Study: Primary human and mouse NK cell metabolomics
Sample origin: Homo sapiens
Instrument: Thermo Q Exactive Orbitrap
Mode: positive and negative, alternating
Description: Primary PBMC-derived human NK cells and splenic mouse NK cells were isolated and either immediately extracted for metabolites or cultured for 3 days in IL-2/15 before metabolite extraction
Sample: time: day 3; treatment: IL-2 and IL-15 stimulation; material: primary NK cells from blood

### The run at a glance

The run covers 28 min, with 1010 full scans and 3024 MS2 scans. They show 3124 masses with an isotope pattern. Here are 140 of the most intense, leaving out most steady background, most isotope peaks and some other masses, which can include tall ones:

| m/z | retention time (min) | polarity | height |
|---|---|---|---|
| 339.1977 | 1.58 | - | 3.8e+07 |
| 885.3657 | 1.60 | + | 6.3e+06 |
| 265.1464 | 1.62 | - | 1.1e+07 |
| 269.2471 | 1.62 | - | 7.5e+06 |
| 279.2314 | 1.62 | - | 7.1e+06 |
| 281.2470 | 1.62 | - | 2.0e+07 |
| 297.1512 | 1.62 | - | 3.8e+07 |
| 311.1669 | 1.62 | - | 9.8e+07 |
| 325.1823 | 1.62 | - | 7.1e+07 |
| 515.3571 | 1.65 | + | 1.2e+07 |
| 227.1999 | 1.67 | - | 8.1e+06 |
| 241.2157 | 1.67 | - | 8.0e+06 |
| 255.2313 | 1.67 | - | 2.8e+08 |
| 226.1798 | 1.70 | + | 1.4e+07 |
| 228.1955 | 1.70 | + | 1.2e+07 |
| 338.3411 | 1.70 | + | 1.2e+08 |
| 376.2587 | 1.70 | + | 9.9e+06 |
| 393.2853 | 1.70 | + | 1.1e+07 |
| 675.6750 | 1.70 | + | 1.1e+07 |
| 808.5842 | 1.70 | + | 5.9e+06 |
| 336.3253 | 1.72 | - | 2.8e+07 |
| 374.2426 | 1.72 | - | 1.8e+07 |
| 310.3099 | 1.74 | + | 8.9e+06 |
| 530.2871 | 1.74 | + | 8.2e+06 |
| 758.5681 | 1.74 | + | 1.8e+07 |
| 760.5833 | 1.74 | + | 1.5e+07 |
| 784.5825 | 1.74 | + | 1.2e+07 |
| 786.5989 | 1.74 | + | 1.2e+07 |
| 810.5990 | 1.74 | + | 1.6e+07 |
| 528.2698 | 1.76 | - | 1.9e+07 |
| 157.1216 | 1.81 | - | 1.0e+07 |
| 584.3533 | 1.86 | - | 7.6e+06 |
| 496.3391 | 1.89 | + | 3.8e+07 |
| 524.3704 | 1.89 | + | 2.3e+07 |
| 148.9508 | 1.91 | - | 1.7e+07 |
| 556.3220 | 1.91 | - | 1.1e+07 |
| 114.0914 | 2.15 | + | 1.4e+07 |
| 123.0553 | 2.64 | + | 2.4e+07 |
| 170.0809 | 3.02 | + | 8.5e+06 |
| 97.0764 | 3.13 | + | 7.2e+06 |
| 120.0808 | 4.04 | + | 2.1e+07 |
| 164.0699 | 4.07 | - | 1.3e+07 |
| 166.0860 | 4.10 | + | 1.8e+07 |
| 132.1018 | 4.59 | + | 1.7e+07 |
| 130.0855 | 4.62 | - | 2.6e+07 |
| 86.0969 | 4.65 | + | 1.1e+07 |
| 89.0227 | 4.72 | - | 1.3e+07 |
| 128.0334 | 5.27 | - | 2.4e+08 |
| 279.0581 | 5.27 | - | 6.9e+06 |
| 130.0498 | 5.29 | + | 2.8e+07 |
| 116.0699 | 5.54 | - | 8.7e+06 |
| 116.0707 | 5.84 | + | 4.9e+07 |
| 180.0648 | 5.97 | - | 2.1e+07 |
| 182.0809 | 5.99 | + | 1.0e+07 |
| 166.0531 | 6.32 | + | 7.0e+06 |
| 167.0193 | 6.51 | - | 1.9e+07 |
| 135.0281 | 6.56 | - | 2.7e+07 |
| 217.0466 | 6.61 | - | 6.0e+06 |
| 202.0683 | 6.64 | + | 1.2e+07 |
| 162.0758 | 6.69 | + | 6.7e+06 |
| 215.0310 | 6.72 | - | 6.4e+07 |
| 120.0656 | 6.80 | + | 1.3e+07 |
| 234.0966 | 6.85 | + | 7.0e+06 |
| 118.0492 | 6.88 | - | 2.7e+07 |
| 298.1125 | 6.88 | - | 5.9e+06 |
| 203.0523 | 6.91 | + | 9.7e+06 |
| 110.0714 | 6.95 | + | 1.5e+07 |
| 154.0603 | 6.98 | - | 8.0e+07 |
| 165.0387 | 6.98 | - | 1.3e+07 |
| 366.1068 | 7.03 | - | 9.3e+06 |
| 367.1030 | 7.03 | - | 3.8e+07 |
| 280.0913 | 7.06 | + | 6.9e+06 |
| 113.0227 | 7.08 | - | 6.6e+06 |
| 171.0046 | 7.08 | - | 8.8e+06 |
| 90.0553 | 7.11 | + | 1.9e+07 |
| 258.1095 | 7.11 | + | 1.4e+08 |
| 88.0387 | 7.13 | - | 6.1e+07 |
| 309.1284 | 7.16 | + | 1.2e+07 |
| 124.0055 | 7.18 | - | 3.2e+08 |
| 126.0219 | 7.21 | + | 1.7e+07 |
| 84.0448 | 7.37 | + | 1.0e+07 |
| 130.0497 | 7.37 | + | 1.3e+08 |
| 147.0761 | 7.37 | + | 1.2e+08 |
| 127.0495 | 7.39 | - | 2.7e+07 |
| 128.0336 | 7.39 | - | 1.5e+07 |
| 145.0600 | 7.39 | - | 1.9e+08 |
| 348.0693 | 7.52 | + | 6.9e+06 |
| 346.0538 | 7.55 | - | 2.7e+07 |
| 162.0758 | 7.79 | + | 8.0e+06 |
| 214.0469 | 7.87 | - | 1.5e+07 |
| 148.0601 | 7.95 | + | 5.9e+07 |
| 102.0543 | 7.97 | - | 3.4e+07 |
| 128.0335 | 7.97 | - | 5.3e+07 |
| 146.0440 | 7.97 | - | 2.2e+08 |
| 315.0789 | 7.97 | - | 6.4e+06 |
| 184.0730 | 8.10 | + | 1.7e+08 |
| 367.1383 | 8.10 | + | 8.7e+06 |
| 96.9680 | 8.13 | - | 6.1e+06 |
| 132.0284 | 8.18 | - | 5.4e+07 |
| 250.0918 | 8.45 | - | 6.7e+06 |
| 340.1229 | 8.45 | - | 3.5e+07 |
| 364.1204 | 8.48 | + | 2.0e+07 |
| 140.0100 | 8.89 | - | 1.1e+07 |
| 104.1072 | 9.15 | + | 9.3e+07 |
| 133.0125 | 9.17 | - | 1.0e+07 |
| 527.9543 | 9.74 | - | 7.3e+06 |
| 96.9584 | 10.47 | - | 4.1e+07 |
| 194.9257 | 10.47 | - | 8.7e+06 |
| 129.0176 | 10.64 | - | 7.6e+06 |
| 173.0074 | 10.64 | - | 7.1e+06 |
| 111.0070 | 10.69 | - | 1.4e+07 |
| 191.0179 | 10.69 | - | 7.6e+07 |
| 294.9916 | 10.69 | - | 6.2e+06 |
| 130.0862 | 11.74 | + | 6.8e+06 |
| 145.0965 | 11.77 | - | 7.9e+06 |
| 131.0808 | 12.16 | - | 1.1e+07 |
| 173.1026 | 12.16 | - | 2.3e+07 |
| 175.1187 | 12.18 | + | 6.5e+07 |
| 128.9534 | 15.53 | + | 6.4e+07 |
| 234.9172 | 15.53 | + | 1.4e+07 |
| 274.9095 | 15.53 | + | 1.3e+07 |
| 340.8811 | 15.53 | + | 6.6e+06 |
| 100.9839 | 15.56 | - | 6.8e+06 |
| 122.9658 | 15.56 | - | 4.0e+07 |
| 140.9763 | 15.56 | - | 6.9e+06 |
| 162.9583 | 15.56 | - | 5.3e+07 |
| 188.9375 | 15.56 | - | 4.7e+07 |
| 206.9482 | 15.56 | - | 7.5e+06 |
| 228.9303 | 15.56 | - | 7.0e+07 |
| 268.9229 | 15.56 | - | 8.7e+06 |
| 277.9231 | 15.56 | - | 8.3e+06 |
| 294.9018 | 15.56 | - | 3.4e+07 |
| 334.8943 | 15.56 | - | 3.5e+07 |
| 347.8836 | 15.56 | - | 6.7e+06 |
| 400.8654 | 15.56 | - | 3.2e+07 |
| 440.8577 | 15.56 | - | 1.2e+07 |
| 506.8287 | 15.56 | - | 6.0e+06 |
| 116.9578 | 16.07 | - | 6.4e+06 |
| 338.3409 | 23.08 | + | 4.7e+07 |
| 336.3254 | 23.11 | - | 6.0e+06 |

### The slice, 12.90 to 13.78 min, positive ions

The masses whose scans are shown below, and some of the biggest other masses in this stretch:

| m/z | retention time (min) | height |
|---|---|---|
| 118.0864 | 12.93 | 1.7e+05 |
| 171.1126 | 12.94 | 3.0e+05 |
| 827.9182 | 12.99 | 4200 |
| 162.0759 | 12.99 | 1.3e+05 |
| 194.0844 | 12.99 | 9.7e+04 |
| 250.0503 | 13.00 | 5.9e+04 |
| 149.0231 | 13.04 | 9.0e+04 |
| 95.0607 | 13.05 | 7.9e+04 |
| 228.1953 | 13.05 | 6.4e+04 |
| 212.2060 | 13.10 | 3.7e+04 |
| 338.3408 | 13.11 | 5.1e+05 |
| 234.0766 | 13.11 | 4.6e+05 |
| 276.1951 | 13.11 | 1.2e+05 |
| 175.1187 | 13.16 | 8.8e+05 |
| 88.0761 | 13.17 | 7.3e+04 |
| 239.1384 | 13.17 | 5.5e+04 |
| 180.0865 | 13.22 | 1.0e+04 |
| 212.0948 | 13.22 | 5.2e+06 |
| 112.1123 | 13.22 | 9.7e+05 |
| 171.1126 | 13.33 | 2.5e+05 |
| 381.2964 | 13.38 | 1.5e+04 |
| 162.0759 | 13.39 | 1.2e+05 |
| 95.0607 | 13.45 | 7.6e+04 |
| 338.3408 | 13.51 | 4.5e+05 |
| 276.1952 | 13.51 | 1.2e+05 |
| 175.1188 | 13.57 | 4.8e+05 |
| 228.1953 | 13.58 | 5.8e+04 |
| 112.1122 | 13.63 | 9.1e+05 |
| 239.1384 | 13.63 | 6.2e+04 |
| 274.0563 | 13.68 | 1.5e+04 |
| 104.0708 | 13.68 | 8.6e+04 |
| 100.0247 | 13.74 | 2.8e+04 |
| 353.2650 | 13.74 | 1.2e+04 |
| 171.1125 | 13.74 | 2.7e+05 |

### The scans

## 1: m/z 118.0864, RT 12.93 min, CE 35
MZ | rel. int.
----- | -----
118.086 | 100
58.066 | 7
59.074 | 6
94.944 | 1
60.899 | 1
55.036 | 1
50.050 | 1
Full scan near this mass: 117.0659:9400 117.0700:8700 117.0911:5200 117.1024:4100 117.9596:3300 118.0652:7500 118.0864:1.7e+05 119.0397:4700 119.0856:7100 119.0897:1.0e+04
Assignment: Ion formula C5H12NO2+; adduct and structure open.
Annotated peaks: m/z 118.086 C5H12NO2+ (precursor); m/z 58.066 C3H8N+ loss of C2H4O2

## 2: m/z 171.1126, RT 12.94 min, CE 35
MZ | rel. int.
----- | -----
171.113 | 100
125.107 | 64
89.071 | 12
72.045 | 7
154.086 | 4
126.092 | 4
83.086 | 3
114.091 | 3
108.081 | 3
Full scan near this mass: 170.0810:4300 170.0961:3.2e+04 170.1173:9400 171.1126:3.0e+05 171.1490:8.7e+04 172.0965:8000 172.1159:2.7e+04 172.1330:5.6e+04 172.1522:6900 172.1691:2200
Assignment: Ion formula C8H15N2O2+; adduct and structure open.
Annotated peaks: m/z 171.113 C8H15N2O2+ (precursor); m/z 154.086 C8H12NO2+ loss of NH3; m/z 126.092 C7H12NO+ loss of CH3NO; m/z 125.107 C7H13N2+ loss of CH2O2; m/z 114.091 C6H12NO+ loss of C2H3NO; m/z 108.081 C7H10N+ loss of CH5NO2; m/z 89.071 C3H9N2O+ loss of C5H6O; m/z 83.086 C6H11+ loss of C2H4N2O2; m/z 72.045 C3H6NO+ loss of C5H9NO

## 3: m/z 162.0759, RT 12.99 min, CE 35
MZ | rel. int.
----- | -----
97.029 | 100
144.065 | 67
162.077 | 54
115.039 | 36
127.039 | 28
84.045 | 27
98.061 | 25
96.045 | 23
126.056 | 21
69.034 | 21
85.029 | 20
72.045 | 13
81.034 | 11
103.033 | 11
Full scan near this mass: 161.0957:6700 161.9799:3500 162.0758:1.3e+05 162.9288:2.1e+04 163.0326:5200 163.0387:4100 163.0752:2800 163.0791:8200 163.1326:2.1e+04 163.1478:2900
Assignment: Ion formula C6H12NO4+; adduct and structure open.
Annotated peaks: m/z 162.077 C6H12NO4+ (precursor); m/z 144.065 C6H10NO3+ loss of H2O; m/z 127.039 C6H7O3+ loss of H2O + NH3; m/z 126.056 C6H8NO2+ loss of 2 H2O; m/z 115.039 C5H7O3+ loss of CH5NO; m/z 98.061 C5H8NO+ loss of CH2O2 + H2O; m/z 97.029 C5H5O2+; m/z 96.045 C5H6NO+; m/z 85.029 C4H5O2+ loss of C2H7NO2; m/z 84.045 C4H6NO+ loss of C2H6O3; m/z 81.034 C5H5O+; m/z 72.045 C3H6NO+ loss of C3H6O3; m/z 69.034 C4H5O+ loss of C2H7NO3

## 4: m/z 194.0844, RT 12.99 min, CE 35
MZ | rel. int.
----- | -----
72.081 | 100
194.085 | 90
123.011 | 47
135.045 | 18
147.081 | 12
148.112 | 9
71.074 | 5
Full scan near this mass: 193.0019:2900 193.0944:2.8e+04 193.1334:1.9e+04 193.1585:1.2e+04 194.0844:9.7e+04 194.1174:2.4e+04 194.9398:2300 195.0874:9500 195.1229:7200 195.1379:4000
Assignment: Tentatively 3-[2-hydroxypropyl(methyl)amino]propane-1-sulfonic acid, CC(O)CN(C)CCCS(=O)(=O)O or a related isomer (C7H17NO4S, [M+H-H2O]+).
Annotated peaks: m/z 194.085 C7H16NO3S+ (precursor); m/z 123.011 C3H7O3S+ loss of C4H9N; m/z 72.081 C4H10N+ loss of C3H6O3S
Ranked candidates for C7H17NO4S [M+H-H2O]+: 3-[2-hydroxypropyl(methyl)amino]propane-1-sulfonic acid, CC(O)CN(C)CCCS(=O)(=O)O 27%; C[N+](C)(CCO)CCCS(=O)(=O)[O-] 3%; something else 70%

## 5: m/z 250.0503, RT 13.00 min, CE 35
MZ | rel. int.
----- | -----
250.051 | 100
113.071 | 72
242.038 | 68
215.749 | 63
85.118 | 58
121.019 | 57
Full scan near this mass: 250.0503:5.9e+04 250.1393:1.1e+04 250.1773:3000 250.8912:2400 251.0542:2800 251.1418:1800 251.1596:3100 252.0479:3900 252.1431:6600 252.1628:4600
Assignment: Ion formula C7H17KNO4S+; adduct and structure open. Another ion of the same compound would help confirm this. Some main peaks are unassigned, so the spectrum may be mixed.

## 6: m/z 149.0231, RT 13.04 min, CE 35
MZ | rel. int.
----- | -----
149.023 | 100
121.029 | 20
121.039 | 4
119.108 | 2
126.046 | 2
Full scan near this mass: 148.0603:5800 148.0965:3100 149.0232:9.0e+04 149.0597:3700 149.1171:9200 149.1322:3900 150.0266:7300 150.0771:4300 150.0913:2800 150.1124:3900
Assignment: Ion formula C8H5O3+; adduct and structure open.
Annotated peaks: m/z 149.023 C8H5O3+ (precursor); m/z 121.029 C7H5O2+ loss of CO

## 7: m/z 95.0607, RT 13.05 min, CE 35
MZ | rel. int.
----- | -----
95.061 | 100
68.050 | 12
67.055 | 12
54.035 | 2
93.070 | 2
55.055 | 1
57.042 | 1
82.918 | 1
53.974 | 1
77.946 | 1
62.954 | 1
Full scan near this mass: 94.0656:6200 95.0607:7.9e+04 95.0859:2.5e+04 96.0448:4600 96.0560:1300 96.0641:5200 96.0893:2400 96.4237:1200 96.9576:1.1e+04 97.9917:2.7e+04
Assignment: C5H7N2+; most likely C5H6N2 as [M+H]+. No structure assigned.
Annotated peaks: m/z 95.061 C5H7N2+ (precursor); m/z 68.050 C4H6N+ loss of HCN; m/z 55.055 C4H7+ loss of CN2; m/z 54.035 C3H4N+ loss of C2H3N
Ranked candidates for C5H6N2 [M+H]+: 2-methylpyrazine, Cc1cnccn1 20%; something else 80%

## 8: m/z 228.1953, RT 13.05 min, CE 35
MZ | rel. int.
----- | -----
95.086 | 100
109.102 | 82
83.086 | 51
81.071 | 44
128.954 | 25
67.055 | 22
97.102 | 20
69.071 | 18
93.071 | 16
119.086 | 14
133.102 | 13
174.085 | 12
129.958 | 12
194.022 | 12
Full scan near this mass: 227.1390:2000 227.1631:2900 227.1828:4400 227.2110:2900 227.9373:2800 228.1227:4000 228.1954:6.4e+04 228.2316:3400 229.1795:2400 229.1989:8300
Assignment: Ion formula C13H26NO2+; adduct and structure open.
Annotated peaks: m/z 133.102 C10H13+; m/z 119.086 C9H11+; m/z 109.102 C8H13+ loss of C5H13NO2; m/z 97.102 C7H13+ loss of C6H13NO2; m/z 95.086 C7H11+ loss of C6H15NO2; m/z 93.071 C7H9+; m/z 83.086 C6H11+ loss of C7H15NO2; m/z 81.071 C6H9+ loss of C7H17NO2; m/z 69.071 C5H9+ loss of C8H17NO2; m/z 67.055 C5H7+ loss of C8H19NO2

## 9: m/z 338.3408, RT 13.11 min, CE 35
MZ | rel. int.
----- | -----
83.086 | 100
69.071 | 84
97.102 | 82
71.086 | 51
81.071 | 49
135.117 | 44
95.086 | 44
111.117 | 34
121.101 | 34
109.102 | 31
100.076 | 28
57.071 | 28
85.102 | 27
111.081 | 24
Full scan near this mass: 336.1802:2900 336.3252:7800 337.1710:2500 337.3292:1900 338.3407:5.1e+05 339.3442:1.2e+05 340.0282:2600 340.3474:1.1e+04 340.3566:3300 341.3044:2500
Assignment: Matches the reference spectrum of FA 22:1 amide: C22H43NO, ion [M+H]+. Class: fatty acid amide.
Annotated peaks: m/z 135.117 C10H15+; m/z 121.101 C9H13+; m/z 111.117 C8H15+; m/z 111.081 C7H11O+; m/z 109.102 C8H13+; m/z 100.076 C5H10NO+; m/z 97.102 C7H13+; m/z 95.086 C7H11+; m/z 85.102 C6H13+; m/z 83.086 C6H11+; m/z 81.071 C6H9+; m/z 71.086 C5H11+; m/z 69.071 C5H9+; m/z 57.071 C4H9+

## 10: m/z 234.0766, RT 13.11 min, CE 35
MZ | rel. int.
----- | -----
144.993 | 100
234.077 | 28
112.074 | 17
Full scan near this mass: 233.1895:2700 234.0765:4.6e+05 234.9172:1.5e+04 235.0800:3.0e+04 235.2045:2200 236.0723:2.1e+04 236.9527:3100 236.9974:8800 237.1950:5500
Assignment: Ion formula C7H17NNaO4S+; adduct and structure open. Another ion of the same compound would help confirm this.
Annotated peaks: m/z 234.077 C7H17NNaO4S+ (precursor); m/z 144.993 C3H6NaO3S+ loss of C4H11NO; m/z 112.074 C4H11NNaO+ loss of C3H6O3S

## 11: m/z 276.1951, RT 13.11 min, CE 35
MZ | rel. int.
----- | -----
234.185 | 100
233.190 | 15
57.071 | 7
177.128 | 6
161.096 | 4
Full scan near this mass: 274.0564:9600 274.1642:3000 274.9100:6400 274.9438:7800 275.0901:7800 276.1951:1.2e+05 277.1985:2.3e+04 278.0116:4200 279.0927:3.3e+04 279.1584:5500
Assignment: Ion formula C17H26NO2+; adduct and structure open.
Annotated peaks: m/z 234.185 C15H24NO+ loss of C2H2O; m/z 233.190 C16H25O+ loss of HNCO; m/z 177.128 C12H17O+ loss of C5H9NO; m/z 161.096 C11H13O+ loss of C6H13NO; m/z 57.071 C4H9+
Ranked candidates for C17H25NO2 [M+H]+: CC(C)(C)c1cc(C2CC(=O)N2)cc(C(C)(C)C)c1O (in silico) 10%; 3-(3,5-ditert-butyl-2-hydroxyphenyl)prop-2-enamide, CC(C)(C)c1cc(C=CC(N)=O)c(O)c(C(C)(C)C)c1 3%; something else 87%

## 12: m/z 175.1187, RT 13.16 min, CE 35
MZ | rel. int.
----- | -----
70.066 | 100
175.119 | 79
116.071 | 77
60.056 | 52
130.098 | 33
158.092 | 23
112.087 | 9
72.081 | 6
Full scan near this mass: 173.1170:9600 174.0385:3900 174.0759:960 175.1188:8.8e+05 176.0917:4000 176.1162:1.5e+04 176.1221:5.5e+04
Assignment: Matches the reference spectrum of Arginine. Formula C6H14N4O2, ion [M+H]+, structure N=C(N)NCCCC(N)C(=O)O. Compound class: Organic acids and derivatives / Carboxylic acids and derivatives.
Annotated peaks: m/z 175.119 C6H15N4O2+ (precursor); m/z 158.092 C6H12N3O2+ loss of NH3; m/z 130.098 C5H12N3O+ loss of CH3NO; m/z 116.071 C5H10NO2+ (*CCCC(N)C(=O)O); m/z 112.087 C5H10N3+ loss of CH5NO2; m/z 72.081 C4H10N+ loss of C2H5N3O2; m/z 70.066 C4H8N+ loss of C2H7N3O2

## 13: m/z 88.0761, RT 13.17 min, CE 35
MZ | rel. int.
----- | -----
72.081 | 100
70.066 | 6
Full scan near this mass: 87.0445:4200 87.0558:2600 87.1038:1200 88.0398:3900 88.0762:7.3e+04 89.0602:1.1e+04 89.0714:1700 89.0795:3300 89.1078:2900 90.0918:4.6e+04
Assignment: Ion formula C4H10NO+; adduct and structure open. This scan alone may not settle the call.

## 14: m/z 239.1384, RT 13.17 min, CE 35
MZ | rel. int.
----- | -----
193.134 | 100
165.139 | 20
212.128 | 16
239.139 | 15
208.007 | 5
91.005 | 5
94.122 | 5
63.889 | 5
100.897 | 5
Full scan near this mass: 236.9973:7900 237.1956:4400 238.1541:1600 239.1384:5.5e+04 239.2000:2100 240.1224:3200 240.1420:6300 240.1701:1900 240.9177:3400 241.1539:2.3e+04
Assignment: Ion formula C12H19N2O3+; adduct and structure open.
Annotated peaks: m/z 239.139 C12H19N2O3+ (precursor); m/z 212.128 C11H18NO3+ loss of HCN; m/z 193.134 C11H17N2O+ loss of CH2O2; m/z 165.139 C10H17N2+ loss of C2H2O3
Ranked candidates for C12H18N2O3 [M+H]+: O=C(O)C1C2CNCC(C2)C2CCCC(=O)N21 4%; 2-amino-6-(2-formyl-5-methylpyrrol-1-yl)hexanoic acid, Cc1ccc(C=O)n1CCCCC(N)C(=O)O (in silico) 4%; O=C(O)C1CC2(CN1)CC1(CCCC1)NC2=O 3%; something else 89%

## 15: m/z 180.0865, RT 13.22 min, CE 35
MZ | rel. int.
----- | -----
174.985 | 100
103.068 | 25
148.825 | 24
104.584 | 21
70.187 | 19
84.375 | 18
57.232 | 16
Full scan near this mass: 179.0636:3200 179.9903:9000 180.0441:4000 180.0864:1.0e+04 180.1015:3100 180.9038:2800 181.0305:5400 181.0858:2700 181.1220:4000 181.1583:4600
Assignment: Best ion formula, uncertain: C6H14NO5+. Some main peaks are unassigned, so the spectrum may be mixed. The spectrum may be mixed.

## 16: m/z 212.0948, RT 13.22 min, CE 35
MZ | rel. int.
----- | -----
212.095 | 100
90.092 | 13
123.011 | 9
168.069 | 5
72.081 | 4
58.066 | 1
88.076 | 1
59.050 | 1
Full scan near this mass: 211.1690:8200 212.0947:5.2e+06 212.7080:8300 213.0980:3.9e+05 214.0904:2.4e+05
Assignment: Ion formula C7H18NO4S+; adduct and structure open. Class: Organic sulfonic acids and derivatives.
Annotated peaks: m/z 212.095 C7H18NO4S+ (precursor); m/z 168.069 C5H14NO3S+ loss of C2H4O; m/z 123.011 C3H7O3S+ loss of C4H11NO; m/z 90.092 C4H12NO+ loss of C3H6O3S; m/z 88.076 C4H10NO+ loss of C3H8O3S; m/z 72.081 C4H10N+ loss of C3H8O4S; m/z 59.050 C3H7O+ loss of C4H11NO3S; m/z 58.066 C3H8N+ loss of C4H10O4S

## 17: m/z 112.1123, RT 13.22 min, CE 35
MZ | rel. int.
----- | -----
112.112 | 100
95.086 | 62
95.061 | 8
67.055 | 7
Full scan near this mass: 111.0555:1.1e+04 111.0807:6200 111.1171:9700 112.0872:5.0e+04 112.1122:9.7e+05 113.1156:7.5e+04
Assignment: Ion formula C7H14N+; adduct and structure open.
Annotated peaks: m/z 112.112 C7H14N+ (precursor); m/z 95.086 C7H11+ loss of NH3; m/z 67.055 C5H7+ loss of C2H7N

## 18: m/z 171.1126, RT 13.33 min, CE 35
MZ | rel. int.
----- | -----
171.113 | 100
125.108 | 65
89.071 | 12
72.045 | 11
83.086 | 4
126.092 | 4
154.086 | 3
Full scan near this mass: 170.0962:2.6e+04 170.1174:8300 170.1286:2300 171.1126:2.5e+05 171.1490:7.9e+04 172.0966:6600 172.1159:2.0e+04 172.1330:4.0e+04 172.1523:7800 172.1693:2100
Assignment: Ion formula C8H15N2O2+; adduct and structure open.
Annotated peaks: m/z 171.113 C8H15N2O2+ (precursor); m/z 154.086 C8H12NO2+ loss of NH3; m/z 126.092 C7H12NO+ loss of CH3NO; m/z 125.108 C7H13N2+ loss of CH2O2; m/z 89.071 C3H9N2O+ loss of C5H6O; m/z 83.086 C6H11+ loss of C2H4N2O2; m/z 72.045 C3H6NO+ loss of C5H9NO

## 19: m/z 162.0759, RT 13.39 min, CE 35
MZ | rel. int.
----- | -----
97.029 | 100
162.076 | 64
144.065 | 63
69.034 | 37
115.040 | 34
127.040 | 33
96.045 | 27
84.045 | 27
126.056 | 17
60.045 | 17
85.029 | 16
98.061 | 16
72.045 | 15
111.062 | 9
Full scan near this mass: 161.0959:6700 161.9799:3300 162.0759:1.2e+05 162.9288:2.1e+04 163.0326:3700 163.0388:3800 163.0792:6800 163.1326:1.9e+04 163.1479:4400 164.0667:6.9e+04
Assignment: Ion formula C6H12NO4+; adduct and structure open.
Annotated peaks: m/z 162.076 C6H12NO4+ (precursor); m/z 144.065 C6H10NO3+ loss of H2O; m/z 127.040 C6H7O3+ loss of H2O + NH3; m/z 126.056 C6H8NO2+ loss of 2 H2O; m/z 115.040 C5H7O3+ loss of CH5NO; m/z 98.061 C5H8NO+ loss of CH2O2 + H2O; m/z 97.029 C5H5O2+; m/z 96.045 C5H6NO+; m/z 85.029 C4H5O2+ loss of C2H7NO2; m/z 84.045 C4H6NO+ loss of C2H6O3; m/z 72.045 C3H6NO+ loss of C3H6O3; m/z 69.034 C4H5O+ loss of C2H7NO3; m/z 60.045 C2H6NO+ loss of C4H6O3

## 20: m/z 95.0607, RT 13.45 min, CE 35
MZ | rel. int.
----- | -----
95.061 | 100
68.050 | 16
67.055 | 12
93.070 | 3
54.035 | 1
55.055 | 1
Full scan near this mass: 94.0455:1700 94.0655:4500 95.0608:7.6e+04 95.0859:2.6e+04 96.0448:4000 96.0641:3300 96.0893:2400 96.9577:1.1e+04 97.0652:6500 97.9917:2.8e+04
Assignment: C5H7N2+; most likely C5H6N2 as [M+H]+. No structure assigned.
Annotated peaks: m/z 95.061 C5H7N2+ (precursor); m/z 68.050 C4H6N+ loss of HCN; m/z 55.055 C4H7+ loss of CN2; m/z 54.035 C3H4N+ loss of C2H3N
Ranked candidates for C5H6N2 [M+H]+: 2-methylpyrazine, Cc1cnccn1 21%; something else 79%

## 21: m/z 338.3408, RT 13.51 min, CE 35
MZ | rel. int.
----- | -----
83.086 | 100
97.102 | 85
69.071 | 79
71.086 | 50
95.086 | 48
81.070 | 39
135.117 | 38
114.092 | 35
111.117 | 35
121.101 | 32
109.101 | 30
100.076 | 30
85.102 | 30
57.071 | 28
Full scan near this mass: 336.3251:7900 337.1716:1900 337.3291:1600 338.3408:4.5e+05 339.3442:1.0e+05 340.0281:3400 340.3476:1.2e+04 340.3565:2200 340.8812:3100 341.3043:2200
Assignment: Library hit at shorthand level: FA 22:1 amide | C22H43NO | [M+H]+.
Annotated peaks: m/z 135.117 C10H15+; m/z 121.101 C9H13+; m/z 114.092 C6H12NO+; m/z 111.117 C8H15+; m/z 109.101 C8H13+; m/z 100.076 C5H10NO+; m/z 97.102 C7H13+; m/z 95.086 C7H11+; m/z 85.102 C6H13+; m/z 83.086 C6H11+; m/z 81.070 C6H9+; m/z 71.086 C5H11+; m/z 69.071 C5H9+; m/z 57.071 C4H9+

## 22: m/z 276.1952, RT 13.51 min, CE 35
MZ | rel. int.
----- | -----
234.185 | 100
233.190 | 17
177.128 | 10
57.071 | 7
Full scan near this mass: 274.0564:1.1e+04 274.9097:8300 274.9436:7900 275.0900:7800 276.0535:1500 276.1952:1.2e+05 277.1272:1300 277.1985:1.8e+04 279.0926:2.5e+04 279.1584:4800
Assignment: Ion formula C17H26NO2+; adduct and structure open.
Annotated peaks: m/z 234.185 C15H24NO+ loss of C2H2O; m/z 233.190 C16H25O+ loss of HNCO; m/z 177.128 C12H17O+ loss of C5H9NO; m/z 57.071 C4H9+

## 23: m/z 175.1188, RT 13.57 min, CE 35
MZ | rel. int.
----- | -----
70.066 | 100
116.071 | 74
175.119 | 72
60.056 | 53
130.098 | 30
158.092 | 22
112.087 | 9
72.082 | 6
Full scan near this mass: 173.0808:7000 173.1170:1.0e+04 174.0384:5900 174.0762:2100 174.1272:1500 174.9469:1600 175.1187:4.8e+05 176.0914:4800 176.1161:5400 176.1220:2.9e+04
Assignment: Level 2: Arginine | C6H14N4O2 | [M+H]+ | N=C(N)NCCCC(N)C(=O)O. Compound class: Organic acids and derivatives / Carboxylic acids and derivatives.
Annotated peaks: m/z 175.119 C6H15N4O2+ (precursor); m/z 158.092 C6H12N3O2+ loss of NH3; m/z 130.098 C5H12N3O+ loss of CH3NO; m/z 116.071 C5H10NO2+ (*CCCC(N)C(=O)O); m/z 112.087 C5H10N3+ loss of CH5NO2; m/z 72.082 C4H10N+ loss of C2H5N3O2; m/z 70.066 C4H8N+ loss of C2H7N3O2

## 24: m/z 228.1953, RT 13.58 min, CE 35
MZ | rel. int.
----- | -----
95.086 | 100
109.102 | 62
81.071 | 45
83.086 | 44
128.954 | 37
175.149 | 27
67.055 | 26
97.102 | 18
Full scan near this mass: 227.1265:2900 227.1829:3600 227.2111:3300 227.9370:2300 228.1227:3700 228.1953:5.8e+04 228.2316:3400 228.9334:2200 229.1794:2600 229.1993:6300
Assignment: Ion formula C13H26NO2+; adduct and structure open.
Annotated peaks: m/z 175.149 C13H19+ loss of 2 H2O + NH3; m/z 109.102 C8H13+ loss of C5H13NO2; m/z 97.102 C7H13+ loss of C6H13NO2; m/z 95.086 C7H11+ loss of C6H15NO2; m/z 83.086 C6H11+ loss of C7H15NO2; m/z 81.071 C6H9+ loss of C7H17NO2; m/z 67.055 C5H7+ loss of C8H19NO2

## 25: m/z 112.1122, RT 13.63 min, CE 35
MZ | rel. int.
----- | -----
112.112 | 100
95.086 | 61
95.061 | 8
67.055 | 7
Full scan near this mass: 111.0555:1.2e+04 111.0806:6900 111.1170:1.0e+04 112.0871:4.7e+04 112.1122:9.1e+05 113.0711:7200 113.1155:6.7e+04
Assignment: Ion formula C7H14N+; adduct and structure open.
Annotated peaks: m/z 112.112 C7H14N+ (precursor); m/z 95.086 C7H11+ loss of NH3; m/z 67.055 C5H7+ loss of C2H7N

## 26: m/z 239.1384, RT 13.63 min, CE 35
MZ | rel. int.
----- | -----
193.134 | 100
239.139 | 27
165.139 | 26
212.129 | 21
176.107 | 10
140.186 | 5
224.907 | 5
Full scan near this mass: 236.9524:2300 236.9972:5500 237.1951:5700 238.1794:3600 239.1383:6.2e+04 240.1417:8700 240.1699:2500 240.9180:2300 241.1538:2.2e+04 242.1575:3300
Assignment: Ion formula C12H19N2O3+; adduct and structure open.
Annotated peaks: m/z 239.139 C12H19N2O3+ (precursor); m/z 212.129 C11H18NO3+ loss of HCN; m/z 193.134 C11H17N2O+ loss of CH2O2; m/z 176.107 C11H14NO+ loss of CH5NO2; m/z 165.139 C10H17N2+ loss of C2H2O3
Ranked candidates for C12H18N2O3 [M+H]+: O=C(O)C1C2CNCC(C2)C2CCCC(=O)N21 4%; 2-amino-6-(2-formyl-5-methylpyrrol-1-yl)hexanoic acid, Cc1ccc(C=O)n1CCCCC(N)C(=O)O (in silico) 4%; O=C(O)C1CC2(CN1)CC1(CCCC1)NC2=O 3%; something else 89%

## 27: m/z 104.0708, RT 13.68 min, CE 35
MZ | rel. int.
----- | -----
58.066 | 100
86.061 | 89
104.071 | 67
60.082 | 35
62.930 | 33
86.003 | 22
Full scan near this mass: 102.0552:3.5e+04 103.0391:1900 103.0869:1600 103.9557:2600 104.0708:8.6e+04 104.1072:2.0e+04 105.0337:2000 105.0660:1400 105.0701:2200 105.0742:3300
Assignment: C4H10NO2+; most likely C4H9NO2 as [M+H]+. No structure assigned.
Annotated peaks: m/z 104.071 C4H10NO2+ (precursor); m/z 86.061 C4H8NO+ loss of H2O; m/z 60.082 C3H10N+ loss of CO2; m/z 58.066 C3H8N+ loss of CH2O2

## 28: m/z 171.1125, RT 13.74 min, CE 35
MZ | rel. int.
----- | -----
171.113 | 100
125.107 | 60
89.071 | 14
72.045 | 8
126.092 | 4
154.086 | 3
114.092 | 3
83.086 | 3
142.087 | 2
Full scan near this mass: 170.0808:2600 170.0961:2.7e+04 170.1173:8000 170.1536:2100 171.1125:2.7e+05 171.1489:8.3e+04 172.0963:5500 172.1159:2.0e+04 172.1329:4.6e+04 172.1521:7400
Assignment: Ion formula C8H15N2O2+; adduct and structure open.
Annotated peaks: m/z 171.113 C8H15N2O2+ (precursor); m/z 154.086 C8H12NO2+ loss of NH3; m/z 142.087 C7H12NO2+ loss of CH3N; m/z 126.092 C7H12NO+ loss of CH3NO; m/z 125.107 C7H13N2+ loss of CH2O2; m/z 114.092 C6H12NO+ loss of C2H3NO; m/z 89.071 C3H9N2O+ loss of C5H6O; m/z 83.086 C6H11+ loss of C2H4N2O2; m/z 72.045 C3H6NO+ loss of C5H9NO

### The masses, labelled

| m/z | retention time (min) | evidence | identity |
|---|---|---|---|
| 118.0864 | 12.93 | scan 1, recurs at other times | C5H12NO2+ (perhaps background, or a peak's tail) |
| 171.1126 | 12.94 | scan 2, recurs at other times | C8H15N2O2+ (perhaps background, or a peak's tail) |
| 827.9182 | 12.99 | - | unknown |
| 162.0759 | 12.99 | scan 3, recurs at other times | C6H12NO4+ (perhaps background, or a peak's tail) |
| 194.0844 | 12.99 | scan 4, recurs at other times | tentatively 3-[2-hydroxypropyl(methyl)amino]propane-1-sulfonic acid or an isomer, C7H17NO4S [M+H-H2O]+, usually a lab contaminant (perhaps background, or a peak's tail) |
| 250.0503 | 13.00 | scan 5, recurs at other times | probably C7H17KNO4S+ (the spectrum may be mixed) (perhaps background, or a peak's tail) |
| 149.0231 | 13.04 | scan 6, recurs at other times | C8H5O3+ (perhaps background, or a peak's tail) |
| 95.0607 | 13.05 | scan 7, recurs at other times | probably C5H6N2 [M+H]+ (perhaps background, or a peak's tail) |
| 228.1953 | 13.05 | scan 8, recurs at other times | C13H26NO2+ (perhaps background, or a peak's tail) |
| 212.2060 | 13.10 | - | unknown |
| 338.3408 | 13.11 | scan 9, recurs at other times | putatively FA 22:1 amide, C22H43NO [M+H]+, usually a lab contaminant (perhaps background, or a peak's tail) |
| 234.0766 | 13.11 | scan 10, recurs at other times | probably C7H17NNaO4S+ (perhaps background, or a peak's tail) |
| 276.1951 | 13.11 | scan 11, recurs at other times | C17H26NO2+ (perhaps background, or a peak's tail) |
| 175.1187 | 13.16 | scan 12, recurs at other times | putatively Arginine, C6H14N4O2 [M+H]+ (perhaps background, or a peak's tail) |
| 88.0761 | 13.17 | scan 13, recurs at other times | probably C4H10NO+ (perhaps background, or a peak's tail) |
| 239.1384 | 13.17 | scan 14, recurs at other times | C12H19N2O3+ (perhaps background, or a peak's tail) |
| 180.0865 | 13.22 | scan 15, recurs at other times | tentatively C6H14NO5+ (the spectrum may be mixed) (perhaps background, or a peak's tail) |
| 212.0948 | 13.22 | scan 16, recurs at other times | C7H18NO4S+ (perhaps background, or a peak's tail) |
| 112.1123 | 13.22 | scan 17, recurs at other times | C7H14N+ (perhaps background, or a peak's tail) |
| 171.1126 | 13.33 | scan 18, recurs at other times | C8H15N2O2+ (perhaps background, or a peak's tail) |
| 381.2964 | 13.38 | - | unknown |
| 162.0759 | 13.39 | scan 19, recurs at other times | C6H12NO4+ (perhaps background, or a peak's tail) |
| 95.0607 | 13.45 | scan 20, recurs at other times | probably C5H6N2 [M+H]+ (perhaps background, or a peak's tail) |
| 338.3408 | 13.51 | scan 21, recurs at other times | putatively FA 22:1 amide, C22H43NO [M+H]+, usually a lab contaminant (perhaps background, or a peak's tail) |
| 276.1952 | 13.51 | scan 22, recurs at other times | C17H26NO2+ (perhaps background, or a peak's tail) |
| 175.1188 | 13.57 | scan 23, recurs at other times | putatively Arginine, C6H14N4O2 [M+H]+ (perhaps background, or a peak's tail) |
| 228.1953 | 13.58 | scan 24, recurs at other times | C13H26NO2+ (perhaps background, or a peak's tail) |
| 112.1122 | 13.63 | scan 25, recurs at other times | C7H14N+ (perhaps background, or a peak's tail) |
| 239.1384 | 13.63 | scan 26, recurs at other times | C12H19N2O3+ (perhaps background, or a peak's tail) |
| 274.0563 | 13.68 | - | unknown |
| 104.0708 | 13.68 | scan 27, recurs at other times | probably C4H9NO2 [M+H]+ (perhaps background, or a peak's tail) |
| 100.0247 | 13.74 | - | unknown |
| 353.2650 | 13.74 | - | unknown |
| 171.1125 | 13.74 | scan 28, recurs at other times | C8H15N2O2+ (perhaps background, or a peak's tail) |